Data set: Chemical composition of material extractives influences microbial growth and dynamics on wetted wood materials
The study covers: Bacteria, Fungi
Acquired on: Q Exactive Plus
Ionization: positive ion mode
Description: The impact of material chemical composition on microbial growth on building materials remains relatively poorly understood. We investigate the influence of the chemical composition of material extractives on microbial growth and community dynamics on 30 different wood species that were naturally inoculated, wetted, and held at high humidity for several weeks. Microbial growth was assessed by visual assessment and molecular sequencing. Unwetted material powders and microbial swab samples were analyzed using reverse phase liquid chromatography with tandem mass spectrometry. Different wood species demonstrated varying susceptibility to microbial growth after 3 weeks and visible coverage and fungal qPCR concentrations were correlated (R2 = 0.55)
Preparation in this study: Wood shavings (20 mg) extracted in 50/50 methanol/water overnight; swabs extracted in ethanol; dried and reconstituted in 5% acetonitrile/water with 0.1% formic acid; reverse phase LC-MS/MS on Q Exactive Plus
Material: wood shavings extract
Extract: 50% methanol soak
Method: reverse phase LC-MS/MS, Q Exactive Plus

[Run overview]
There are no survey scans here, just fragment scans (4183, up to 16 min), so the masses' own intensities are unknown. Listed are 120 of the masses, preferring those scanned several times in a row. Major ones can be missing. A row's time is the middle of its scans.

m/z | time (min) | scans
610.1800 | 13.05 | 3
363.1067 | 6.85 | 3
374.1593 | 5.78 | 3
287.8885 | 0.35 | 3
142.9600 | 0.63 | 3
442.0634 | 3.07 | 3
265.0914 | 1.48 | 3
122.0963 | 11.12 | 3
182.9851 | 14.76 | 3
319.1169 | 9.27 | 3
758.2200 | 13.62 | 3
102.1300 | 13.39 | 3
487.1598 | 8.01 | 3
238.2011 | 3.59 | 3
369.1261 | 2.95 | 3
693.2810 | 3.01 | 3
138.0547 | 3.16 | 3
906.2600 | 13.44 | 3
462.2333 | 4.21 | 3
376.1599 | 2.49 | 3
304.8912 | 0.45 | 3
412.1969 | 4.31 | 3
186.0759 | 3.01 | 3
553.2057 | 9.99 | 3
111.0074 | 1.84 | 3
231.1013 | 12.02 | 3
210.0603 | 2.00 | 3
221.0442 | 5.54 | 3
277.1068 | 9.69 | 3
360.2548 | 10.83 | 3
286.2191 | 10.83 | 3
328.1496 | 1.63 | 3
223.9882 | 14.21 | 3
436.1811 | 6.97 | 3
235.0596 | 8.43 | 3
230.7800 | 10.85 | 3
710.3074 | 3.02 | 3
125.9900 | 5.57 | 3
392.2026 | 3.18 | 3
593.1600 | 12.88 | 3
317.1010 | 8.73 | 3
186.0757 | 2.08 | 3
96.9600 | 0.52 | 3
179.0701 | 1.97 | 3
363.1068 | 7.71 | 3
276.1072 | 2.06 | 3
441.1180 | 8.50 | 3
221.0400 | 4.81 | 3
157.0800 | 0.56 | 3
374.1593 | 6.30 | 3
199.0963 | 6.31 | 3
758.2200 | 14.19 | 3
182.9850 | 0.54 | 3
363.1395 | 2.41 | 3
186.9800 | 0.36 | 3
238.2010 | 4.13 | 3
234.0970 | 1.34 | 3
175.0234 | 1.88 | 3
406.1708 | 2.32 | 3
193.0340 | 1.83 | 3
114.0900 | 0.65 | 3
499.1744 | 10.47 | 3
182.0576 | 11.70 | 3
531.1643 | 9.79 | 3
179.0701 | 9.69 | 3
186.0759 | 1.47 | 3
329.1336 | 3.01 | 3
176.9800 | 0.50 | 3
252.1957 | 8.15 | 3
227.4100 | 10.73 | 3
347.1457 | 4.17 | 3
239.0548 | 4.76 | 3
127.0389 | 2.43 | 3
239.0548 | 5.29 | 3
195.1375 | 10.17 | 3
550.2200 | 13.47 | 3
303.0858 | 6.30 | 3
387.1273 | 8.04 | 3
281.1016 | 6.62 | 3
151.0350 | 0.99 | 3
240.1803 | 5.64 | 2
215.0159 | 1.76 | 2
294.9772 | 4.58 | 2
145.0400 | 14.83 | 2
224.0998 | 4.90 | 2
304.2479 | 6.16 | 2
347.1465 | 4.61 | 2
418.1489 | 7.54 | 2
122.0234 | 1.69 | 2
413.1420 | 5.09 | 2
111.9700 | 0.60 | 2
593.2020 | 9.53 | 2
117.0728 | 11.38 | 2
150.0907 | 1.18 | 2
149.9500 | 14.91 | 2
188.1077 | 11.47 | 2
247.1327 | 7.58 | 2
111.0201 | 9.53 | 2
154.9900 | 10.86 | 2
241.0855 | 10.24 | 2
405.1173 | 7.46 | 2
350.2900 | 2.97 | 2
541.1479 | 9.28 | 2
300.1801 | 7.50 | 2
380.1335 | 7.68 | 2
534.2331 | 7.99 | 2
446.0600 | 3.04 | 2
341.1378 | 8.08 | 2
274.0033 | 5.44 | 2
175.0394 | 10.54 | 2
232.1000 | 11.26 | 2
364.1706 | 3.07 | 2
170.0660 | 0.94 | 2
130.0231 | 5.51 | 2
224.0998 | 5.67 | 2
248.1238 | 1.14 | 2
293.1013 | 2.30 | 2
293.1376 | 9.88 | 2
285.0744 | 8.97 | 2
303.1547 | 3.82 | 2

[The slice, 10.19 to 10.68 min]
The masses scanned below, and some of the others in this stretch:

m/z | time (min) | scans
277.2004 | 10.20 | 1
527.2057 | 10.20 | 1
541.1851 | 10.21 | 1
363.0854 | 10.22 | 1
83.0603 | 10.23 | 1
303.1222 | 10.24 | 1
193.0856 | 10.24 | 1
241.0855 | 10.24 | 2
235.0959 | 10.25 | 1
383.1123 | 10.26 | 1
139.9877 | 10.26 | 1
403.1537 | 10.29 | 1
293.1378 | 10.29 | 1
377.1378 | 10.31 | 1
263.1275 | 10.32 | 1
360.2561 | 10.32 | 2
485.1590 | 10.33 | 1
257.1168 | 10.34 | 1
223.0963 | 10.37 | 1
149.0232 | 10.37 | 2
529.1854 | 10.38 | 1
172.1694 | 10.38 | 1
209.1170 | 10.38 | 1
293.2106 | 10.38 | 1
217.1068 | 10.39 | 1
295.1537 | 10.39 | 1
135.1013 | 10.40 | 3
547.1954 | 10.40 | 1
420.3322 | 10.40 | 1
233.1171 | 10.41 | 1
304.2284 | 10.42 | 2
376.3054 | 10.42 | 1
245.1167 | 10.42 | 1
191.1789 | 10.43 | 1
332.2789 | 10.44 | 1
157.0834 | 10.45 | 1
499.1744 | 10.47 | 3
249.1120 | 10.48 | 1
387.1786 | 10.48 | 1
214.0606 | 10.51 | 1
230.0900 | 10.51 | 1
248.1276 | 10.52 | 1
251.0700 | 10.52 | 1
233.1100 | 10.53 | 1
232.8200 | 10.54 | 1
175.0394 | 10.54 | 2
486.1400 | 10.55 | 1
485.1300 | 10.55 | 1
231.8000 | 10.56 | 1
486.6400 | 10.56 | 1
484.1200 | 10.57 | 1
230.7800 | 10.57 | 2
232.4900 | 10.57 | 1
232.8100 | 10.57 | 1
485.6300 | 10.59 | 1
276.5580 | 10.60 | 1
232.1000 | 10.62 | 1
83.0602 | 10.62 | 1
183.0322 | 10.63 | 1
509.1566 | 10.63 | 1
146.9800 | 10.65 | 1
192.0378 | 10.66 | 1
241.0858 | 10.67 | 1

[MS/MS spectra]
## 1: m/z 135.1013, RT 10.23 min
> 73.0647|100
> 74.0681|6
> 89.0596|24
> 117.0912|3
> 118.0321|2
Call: [M+H]+ of C6H14O3, probably 2-(2-Ethoxyethoxy)ethanol, CCOCCOCCO.
Annotated peaks: m/z 73.0647 C4H9O+ (piece *CCOCC) | m/z 89.0596 C4H9O2+ (C2H6O lost)
Ranked candidates for C6H14O3 [M+H]+: 80% 2-(2-Ethoxyethoxy)ethanol, CCOCCOCCO | 20% other

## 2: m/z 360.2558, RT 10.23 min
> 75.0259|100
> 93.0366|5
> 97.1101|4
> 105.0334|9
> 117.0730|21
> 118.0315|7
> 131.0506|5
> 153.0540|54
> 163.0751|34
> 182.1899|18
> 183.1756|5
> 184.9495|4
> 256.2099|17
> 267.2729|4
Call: Best ion formula, uncertain: C19H38NO3S+. A better scan would help confirm this.
Annotated peaks: m/z 75.0259 C3H7S+ | m/z 93.0366 C3H9OS+ | m/z 105.0334 C7H5O+ | m/z 117.0730 C6H13S+ | m/z 118.0315 C4H8NOS+ | m/z 153.0540 C8H9O3+ | m/z 163.0751 C10H11O2+ | m/z 182.1899 C12H24N+ | m/z 183.1756 C12H23O+ | m/z 256.2099 C15H30NS+

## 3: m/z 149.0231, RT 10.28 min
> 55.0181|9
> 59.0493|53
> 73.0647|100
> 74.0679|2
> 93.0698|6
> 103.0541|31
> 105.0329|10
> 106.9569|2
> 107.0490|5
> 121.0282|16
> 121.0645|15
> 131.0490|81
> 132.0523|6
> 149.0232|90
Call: Best ion formula, uncertain: C8H5O3+. A better scan would help confirm this. Some main peaks are unassigned, so the spectrum may be mixed.

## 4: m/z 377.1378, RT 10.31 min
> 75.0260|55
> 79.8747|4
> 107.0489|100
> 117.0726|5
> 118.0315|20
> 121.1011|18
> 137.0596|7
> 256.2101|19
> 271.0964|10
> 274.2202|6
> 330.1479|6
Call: Best ion formula, uncertain: C23H21O5+.
Annotated peaks: m/z 107.0489 C7H7O+ | m/z 121.1011 C9H13+ | m/z 137.0596 C8H9O2+ | m/z 271.0964 C16H15O4+
Ranked candidates for C23H20O5 [M+H]+: 20% COc1c(O)ccc2c1ccc1c(Cc3ccc(O)cc3)c(O)cc(OC)c12 | 80% other

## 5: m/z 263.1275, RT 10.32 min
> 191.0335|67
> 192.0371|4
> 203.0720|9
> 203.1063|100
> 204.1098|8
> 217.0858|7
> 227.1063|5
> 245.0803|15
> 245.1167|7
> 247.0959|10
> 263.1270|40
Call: Composition C15H19O4+; not identified further.
Annotated peaks: m/z 191.0335 C10H7O4+ (C5H12 lost) | m/z 203.1063 C13H15O2+ (C2H4O2 lost) | m/z 217.0858 C13H13O3+ (C2H6O lost) | m/z 227.1063 C15H15O2+ (2 H2O lost) | m/z 245.1167 C15H17O3+ (H2O lost) | m/z 247.0959 C14H15O4+ (CH4 lost) | m/z 263.1270 precursor

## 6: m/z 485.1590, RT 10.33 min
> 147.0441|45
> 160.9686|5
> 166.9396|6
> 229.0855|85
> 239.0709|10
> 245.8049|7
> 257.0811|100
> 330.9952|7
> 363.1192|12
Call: Formula candidates: C24H30NaO7S+, score 0.14. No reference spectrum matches.

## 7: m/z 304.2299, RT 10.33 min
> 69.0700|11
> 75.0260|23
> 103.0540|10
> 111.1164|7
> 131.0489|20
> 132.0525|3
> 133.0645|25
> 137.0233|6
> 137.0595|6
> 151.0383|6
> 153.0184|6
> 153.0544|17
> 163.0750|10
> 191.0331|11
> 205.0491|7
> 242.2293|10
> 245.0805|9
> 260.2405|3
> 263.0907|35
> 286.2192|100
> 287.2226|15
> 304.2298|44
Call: Neutral losses: H2O to 286.2192. Low-mass fragments fit 111.1164 C8H15+, 103.0540 C8H7+, 69.0700 C5H9+. No formula scored well. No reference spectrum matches.

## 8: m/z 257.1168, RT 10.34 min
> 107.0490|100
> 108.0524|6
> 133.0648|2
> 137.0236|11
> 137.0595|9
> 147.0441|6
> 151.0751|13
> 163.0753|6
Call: Composition C16H17O3+; not identified further.
Annotated peaks: m/z 107.0490 C7H7O+ | m/z 137.0236 C7H5O3+ | m/z 137.0595 C8H9O2+ | m/z 147.0441 C9H7O2+ | m/z 151.0751 C9H11O2+ | m/z 163.0753 C10H11O2+ (C6H6O lost)

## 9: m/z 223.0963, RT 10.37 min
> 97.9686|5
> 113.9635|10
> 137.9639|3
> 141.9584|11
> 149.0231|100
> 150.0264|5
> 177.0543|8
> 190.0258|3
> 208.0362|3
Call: [M+H]+ of C12H14O4; best candidate, uncertain: Diethyl phthalate, CCOC(=O)c1ccccc1C(=O)OCC.
Annotated peaks: m/z 149.0231 C8H5O3+ (C4H10O lost) | m/z 177.0543 C10H9O3+ (C2H6O lost)
Ranked candidates for C12H14O4 [M+H]+: 58% Diethyl phthalate, CCOC(=O)c1ccccc1C(=O)OCC | 42% other

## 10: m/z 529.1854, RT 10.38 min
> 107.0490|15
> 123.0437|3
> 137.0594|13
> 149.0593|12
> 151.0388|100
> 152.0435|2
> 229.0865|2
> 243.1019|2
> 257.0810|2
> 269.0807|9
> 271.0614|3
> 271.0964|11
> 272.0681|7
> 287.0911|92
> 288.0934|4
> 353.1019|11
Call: Best ion formula, uncertain: C31H29O8+.
Annotated peaks: m/z 107.0490 C7H7O+ | m/z 137.0594 C8H9O2+ | m/z 149.0593 C9H9O2+ | m/z 151.0388 C8H7O3+ | m/z 269.0807 C16H13O4+ | m/z 271.0964 C16H15O4+ | m/z 287.0911 C16H15O5+ | m/z 353.1019 C20H17O6+

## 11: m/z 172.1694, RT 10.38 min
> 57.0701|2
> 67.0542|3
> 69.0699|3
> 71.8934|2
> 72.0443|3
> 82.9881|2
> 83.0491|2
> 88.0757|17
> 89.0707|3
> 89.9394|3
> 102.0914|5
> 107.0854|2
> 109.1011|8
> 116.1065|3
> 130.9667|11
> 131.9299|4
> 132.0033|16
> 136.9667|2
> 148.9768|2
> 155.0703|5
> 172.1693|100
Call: C10H22NO+; most likely C10H21NO as [M+H]+. No structure assigned.

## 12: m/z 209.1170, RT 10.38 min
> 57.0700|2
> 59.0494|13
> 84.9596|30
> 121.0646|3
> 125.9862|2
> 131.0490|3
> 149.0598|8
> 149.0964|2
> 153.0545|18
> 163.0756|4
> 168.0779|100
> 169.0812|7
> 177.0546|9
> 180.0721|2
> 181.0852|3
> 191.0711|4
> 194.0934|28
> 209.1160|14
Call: C12H17O3+; most likely C12H16O3 as [M+H]+. No structure assigned. Likely class: Phenol ethers.
Annotated peaks: m/z 59.0494 C3H7O+ | m/z 149.0598 C9H9O2+ (C3H8O lost) | m/z 153.0545 C8H9O3+ (C4H8 lost) | m/z 209.1160 precursor
Ranked candidates for C12H16O3 [M+H]+: 50% Elemicin, C=CCc1cc(OC)c(OC)c(OC)c1 | 22% gamma-Asarone, C=CCc1cc(OC)c(OC)cc1OC | 28% other

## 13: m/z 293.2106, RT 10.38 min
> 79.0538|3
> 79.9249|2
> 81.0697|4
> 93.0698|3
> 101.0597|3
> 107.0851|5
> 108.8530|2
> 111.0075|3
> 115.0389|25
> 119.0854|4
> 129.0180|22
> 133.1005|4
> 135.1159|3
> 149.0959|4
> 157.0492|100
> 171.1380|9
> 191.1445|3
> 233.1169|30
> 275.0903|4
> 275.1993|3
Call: Best ion formula, uncertain: C18H29O3+. A better scan would help confirm this. Some main peaks are unassigned, so the spectrum may be mixed.

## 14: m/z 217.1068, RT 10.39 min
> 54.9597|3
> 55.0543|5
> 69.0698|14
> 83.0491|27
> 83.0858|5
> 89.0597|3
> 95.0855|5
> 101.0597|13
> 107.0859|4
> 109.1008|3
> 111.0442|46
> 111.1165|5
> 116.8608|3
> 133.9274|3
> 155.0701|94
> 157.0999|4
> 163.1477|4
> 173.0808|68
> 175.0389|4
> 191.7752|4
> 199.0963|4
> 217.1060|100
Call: [M+H]+ of C10H16O5; best candidate, uncertain: Lactone G (AA-DEG), O=C1CCCCC(=O)OCCOCCO1.
Annotated peaks: m/z 55.0543 C4H7+ | m/z 69.0698 C5H9+ | m/z 83.0491 C5H7O+ | m/z 83.0858 C6H11+ | m/z 95.0855 C7H11+ | m/z 101.0597 C5H9O2+ | m/z 111.0442 C6H7O2+ | m/z 111.1165 C8H15+ | m/z 155.0701 C8H11O3+ (C2H6O2 lost) | m/z 173.0808 C8H13O4+ (C2H4O lost) | m/z 199.0963 C10H15O4+ (H2O lost) | m/z 217.1060 precursor
Ranked candidates: 66% Lactone G (AA-DEG), O=C1CCCCC(=O)OCCOCCO1 as [M+H]+ | 7% bis(2-hydroxyethyl) hexanedioate, O=C(CCCCC(=O)OCCO)OCCO as [M+H-H2O]+ | 6% 6-[2-(2-hydroxyethoxy)ethoxy]-6-oxohexanoic acid, O=C(O)CCCCC(=O)OCCOCCO as [M+H-H2O]+ | 21% other

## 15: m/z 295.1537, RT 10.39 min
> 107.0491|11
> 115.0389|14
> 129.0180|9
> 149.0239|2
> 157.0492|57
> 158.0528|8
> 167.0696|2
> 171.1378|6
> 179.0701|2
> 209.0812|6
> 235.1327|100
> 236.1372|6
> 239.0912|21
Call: Best ion formula, uncertain: C16H23O5+.
Annotated peaks: m/z 107.0491 C7H7O+ | m/z 115.0389 C5H7O3+ | m/z 129.0180 C5H5O4+ | m/z 157.0492 C7H9O4+ | m/z 171.1378 C10H19O2+ | m/z 209.0812 C11H13O4+ (C5H10O lost) | m/z 235.1327 C14H19O3+ (C2H4O2 lost) | m/z 239.0912 C12H15O5+ (C4H8 lost)

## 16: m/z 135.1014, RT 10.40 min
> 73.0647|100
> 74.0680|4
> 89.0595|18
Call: [M+H]+ of C6H14O3, probably 2-(2-Ethoxyethoxy)ethanol, CCOCCOCCO.
Annotated peaks: m/z 73.0647 C4H9O+ (piece *CCOCC) | m/z 89.0595 C4H9O2+ (C2H6O lost)
Ranked candidates for C6H14O3 [M+H]+: 80% 2-(2-Ethoxyethoxy)ethanol, CCOCCOCCO | 20% other

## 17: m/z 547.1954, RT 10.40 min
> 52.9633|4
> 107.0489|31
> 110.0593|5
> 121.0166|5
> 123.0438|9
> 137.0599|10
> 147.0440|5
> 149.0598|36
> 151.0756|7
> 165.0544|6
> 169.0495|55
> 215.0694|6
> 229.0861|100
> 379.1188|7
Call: Best ion formula, uncertain: C31H31O9+.
Annotated peaks: m/z 107.0489 C7H7O+ | m/z 123.0438 C7H7O2+ | m/z 137.0599 C8H9O2+ | m/z 147.0440 C9H7O2+ | m/z 149.0598 C9H9O2+ | m/z 151.0756 C9H11O2+ | m/z 165.0544 C9H9O3+ | m/z 169.0495 C8H9O4+ | m/z 215.0694 C13H11O3+ | m/z 229.0861 C14H13O3+ | m/z 379.1188 C22H19O6+
Ranked candidates for C31H30O9 [M+H]+: 14% CC(=O)c1c(O)c(C)c(O)c(Cc2c(O)c3c(c(C(=O)C=Cc4ccc(O)c(O)c4)c2O)CC(C)(C)C=C3)c1O | 86% other

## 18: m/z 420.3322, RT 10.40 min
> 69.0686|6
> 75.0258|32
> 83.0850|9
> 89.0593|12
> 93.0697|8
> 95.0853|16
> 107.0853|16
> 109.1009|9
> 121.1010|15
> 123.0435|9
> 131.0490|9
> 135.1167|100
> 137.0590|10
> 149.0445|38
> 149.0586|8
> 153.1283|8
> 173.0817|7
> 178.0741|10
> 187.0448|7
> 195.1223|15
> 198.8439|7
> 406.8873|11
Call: C22H46NO6+; most likely C22H42O6 as [M+NH4]+. No structure assigned. A better scan would help confirm this.
Annotated peaks: m/z 69.0686 C5H9+ | m/z 83.0850 C6H11+ | m/z 93.0697 C7H9+ | m/z 95.0853 C7H11+ | m/z 107.0853 C8H11+ | m/z 109.1009 C8H13+ | m/z 121.1010 C9H13+ | m/z 123.0435 C7H7O2+ | m/z 131.0490 C9H7O+ | m/z 135.1167 C10H15+ | m/z 137.0590 C8H9O2+ | m/z 149.0445 C5H9O5+ | m/z 149.0586 C9H9O2+ | m/z 153.1283 C10H17O+ | m/z 173.0817 C8H13O4+ | m/z 195.1223 C8H19O5+

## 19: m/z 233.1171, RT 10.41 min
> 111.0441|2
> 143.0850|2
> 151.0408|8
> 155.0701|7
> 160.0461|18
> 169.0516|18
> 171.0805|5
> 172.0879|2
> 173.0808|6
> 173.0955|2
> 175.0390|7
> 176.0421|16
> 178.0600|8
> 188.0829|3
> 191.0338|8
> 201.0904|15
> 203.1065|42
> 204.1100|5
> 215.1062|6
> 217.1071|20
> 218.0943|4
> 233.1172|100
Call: Composition C14H17O3+; not identified further.

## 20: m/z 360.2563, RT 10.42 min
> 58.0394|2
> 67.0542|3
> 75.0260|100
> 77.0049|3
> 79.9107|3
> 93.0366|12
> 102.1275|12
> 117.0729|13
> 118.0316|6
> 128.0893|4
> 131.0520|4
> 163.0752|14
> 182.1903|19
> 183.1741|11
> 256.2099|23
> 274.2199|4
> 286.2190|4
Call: Formula candidates: C19H38NO3S+, score 0.71. The first would be C19H37NO3S as [M+H]+. If C19H38NO3S+: peaks explained: 286.2190 C16H32NOS+, 256.2099 C15H30NS+, 183.1741 C12H23O+, 182.1903 C12H24N+, 163.0752 C10H11O2+, 131.0520 C6H11OS+, 118.0316 C4H8NOS+, 117.0729 C6H13S+, 102.1275 C6H16N+, 93.0366 C3H9OS+, 75.0260 C3H7S+. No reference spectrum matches.

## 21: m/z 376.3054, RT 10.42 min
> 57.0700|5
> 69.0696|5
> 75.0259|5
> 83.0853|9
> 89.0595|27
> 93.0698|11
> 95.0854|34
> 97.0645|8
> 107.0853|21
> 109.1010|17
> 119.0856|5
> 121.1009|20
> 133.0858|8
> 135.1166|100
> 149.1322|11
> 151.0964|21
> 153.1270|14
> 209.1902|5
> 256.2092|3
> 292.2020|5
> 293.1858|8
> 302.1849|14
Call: C20H42NO5+; most likely C20H38O5 as [M+NH4]+. No structure assigned.
Annotated peaks: m/z 57.0700 C4H9+ | m/z 69.0696 C5H9+ | m/z 83.0853 C6H11+ | m/z 93.0698 C7H9+ | m/z 95.0854 C7H11+ | m/z 97.0645 C6H9O+ | m/z 107.0853 C8H11+ | m/z 109.1010 C8H13+ | m/z 119.0856 C9H11+ | m/z 121.1009 C9H13+ | m/z 135.1166 C10H15+ | m/z 149.1322 C11H17+ | m/z 151.0964 C6H15O4+ | m/z 153.1270 C10H17O+

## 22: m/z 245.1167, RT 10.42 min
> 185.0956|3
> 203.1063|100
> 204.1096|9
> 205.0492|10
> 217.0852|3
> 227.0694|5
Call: Best ion formula, uncertain: C15H17O3+.
Annotated peaks: m/z 203.1063 C13H15O2+ (C2H2O lost)
Ranked candidates for C15H16O3 [M+H]+: 11% [5-(4-methylphenyl)-3-oxocyclohexen-1-yl] acetate, CC(=O)OC1=CC(=O)CC(c2ccc(C)cc2)C1 | 89% other

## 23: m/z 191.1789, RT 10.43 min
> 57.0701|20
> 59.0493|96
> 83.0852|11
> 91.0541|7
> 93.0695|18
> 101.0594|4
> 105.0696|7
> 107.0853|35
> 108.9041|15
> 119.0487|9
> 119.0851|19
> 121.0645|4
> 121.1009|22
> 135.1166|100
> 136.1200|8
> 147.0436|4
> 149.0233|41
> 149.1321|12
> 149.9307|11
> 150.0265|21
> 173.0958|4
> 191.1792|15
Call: Composition C14H23+; not identified further. May be an in-source fragment.
Annotated peaks: m/z 57.0701 C4H9+ | m/z 83.0852 C6H11+ | m/z 91.0541 C7H7+ | m/z 93.0695 C7H9+ (C7H14 lost) | m/z 105.0696 C8H9+ (C6H14 lost) | m/z 107.0853 C8H11+ (C6H12 lost) | m/z 119.0851 C9H11+ (C5H12 lost) | m/z 121.1009 C9H13+ (C5H10 lost) | m/z 135.1166 C10H15+ (C4H8 lost) | m/z 149.1321 C11H17+ (C3H6 lost) | m/z 191.1792 precursor

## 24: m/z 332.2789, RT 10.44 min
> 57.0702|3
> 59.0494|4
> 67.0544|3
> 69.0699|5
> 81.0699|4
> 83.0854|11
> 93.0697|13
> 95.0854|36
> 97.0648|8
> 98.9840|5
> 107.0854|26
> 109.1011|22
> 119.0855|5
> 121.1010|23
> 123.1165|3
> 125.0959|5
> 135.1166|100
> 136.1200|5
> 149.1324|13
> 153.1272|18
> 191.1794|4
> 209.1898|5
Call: C18H38NO4+; most likely C18H34O4 as [M+NH4]+. No structure assigned.
Annotated peaks: m/z 59.0494 C3H7O+ | m/z 69.0699 C5H9+ | m/z 83.0854 C6H11+ | m/z 93.0697 C7H9+ | m/z 95.0854 C7H11+ | m/z 97.0648 C6H9O+ | m/z 107.0854 C8H11+ | m/z 109.1011 C8H13+ | m/z 119.0855 C9H11+ | m/z 121.1010 C9H13+ | m/z 125.0959 C8H13O+ | m/z 135.1166 C10H15+ | m/z 149.1324 C11H17+ | m/z 153.1272 C10H17O+
Ranked candidates for C18H34O4 [M+NH4]+: 29% CC(C)CC(C)(C#CC(C)(CC(C)C)OCCO)OCCO | 71% other

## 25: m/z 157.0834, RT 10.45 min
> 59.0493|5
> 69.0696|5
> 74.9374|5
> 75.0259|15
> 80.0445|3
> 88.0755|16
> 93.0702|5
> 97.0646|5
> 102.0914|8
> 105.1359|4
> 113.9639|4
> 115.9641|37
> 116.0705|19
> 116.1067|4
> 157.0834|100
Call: Low-mass fragments fit 116.0705 C5H10NO2+, 88.0755 C4H10NO+, 59.0493 C3H7O+. No formula scored well. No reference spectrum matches.

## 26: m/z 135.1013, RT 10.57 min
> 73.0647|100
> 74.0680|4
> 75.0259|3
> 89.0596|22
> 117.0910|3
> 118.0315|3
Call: [M+H]+ of C6H14O3, probably 2-(2-Ethoxyethoxy)ethanol, CCOCCOCCO.
Annotated peaks: m/z 73.0647 C4H9O+ (piece *CCOCC) | m/z 89.0596 C4H9O2+ (C2H6O lost)
Ranked candidates for C6H14O3 [M+H]+: 80% 2-(2-Ethoxyethoxy)ethanol, CCOCCOCCO | 20% other

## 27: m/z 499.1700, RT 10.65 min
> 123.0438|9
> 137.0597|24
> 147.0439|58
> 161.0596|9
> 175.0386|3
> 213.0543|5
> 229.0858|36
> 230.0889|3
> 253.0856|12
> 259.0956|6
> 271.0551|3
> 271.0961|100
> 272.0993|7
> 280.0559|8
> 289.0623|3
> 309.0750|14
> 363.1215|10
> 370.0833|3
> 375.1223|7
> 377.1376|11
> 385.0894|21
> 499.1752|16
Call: Composition C30H27O7+; not identified further.
Annotated peaks: m/z 123.0438 C7H7O2+ | m/z 137.0597 C8H9O2+ | m/z 147.0439 C9H7O2+ | m/z 161.0596 C10H9O2+ | m/z 213.0543 C13H9O3+ | m/z 229.0858 C14H13O3+ | m/z 253.0856 C16H13O3+ | m/z 259.0956 C15H15O4+ | m/z 271.0961 C16H15O4+ | m/z 309.0750 C18H13O5+ | m/z 363.1215 C22H19O5+ | m/z 375.1223 C23H19O5+ | m/z 377.1376 C23H21O5+ | m/z 499.1752 precursor

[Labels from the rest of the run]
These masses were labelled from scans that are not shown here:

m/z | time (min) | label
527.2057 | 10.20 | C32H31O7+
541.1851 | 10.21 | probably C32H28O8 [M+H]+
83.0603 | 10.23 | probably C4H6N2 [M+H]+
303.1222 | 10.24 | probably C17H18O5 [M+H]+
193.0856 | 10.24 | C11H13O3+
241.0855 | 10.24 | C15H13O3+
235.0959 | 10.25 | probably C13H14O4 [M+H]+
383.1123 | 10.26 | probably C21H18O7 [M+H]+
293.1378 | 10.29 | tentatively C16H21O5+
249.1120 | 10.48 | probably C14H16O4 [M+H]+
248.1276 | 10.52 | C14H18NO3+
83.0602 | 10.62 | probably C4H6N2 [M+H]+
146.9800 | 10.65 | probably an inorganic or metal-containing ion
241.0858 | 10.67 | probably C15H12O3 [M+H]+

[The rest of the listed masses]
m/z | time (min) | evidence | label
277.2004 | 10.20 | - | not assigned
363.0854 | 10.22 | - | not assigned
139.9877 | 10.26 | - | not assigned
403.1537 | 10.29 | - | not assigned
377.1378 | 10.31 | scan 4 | tentatively C23H21O5+
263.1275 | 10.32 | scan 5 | C15H19O4+
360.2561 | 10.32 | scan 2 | tentatively C19H38NO3S+
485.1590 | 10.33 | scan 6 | not assigned
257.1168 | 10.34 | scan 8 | C16H17O3+
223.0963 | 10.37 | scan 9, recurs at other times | tentatively Diethyl phthalate, C12H14O4 [M+H]+, usually a lab contaminant (perhaps background, or a peak's tail)
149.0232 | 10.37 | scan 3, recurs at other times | tentatively C8H5O3+ (the spectrum may be mixed) (perhaps background, or a peak's tail)
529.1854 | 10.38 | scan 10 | tentatively C31H29O8+
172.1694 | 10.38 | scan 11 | probably C10H21NO [M+H]+
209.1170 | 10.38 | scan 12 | probably C12H16O3 [M+H]+
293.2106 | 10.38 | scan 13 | tentatively C18H29O3+ (the spectrum may be mixed)
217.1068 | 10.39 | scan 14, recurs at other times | tentatively Lactone G (AA-DEG), C10H16O5 [M+H]+, usually a lab contaminant (perhaps background, or a peak's tail)
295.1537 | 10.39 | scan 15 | tentatively C16H23O5+
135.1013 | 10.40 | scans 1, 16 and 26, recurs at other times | likely 2-(2-Ethoxyethoxy)ethanol, C6H14O3 [M+H]+, usually a lab contaminant (perhaps background, or a peak's tail)
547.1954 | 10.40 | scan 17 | tentatively C31H31O9+
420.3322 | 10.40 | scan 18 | probably C22H42O6 [M+NH4]+
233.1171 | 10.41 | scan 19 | probably C14H17O3+
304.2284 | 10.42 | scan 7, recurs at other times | not assigned (perhaps background, or a peak's tail)
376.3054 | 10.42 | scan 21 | probably C20H38O5 [M+NH4]+
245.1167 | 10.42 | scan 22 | tentatively C15H17O3+
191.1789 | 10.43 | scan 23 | probably C14H23+
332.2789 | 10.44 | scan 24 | probably C18H34O4 [M+NH4]+
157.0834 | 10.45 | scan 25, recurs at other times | not assigned (perhaps background, or a peak's tail)
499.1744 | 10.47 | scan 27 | C30H27O7+
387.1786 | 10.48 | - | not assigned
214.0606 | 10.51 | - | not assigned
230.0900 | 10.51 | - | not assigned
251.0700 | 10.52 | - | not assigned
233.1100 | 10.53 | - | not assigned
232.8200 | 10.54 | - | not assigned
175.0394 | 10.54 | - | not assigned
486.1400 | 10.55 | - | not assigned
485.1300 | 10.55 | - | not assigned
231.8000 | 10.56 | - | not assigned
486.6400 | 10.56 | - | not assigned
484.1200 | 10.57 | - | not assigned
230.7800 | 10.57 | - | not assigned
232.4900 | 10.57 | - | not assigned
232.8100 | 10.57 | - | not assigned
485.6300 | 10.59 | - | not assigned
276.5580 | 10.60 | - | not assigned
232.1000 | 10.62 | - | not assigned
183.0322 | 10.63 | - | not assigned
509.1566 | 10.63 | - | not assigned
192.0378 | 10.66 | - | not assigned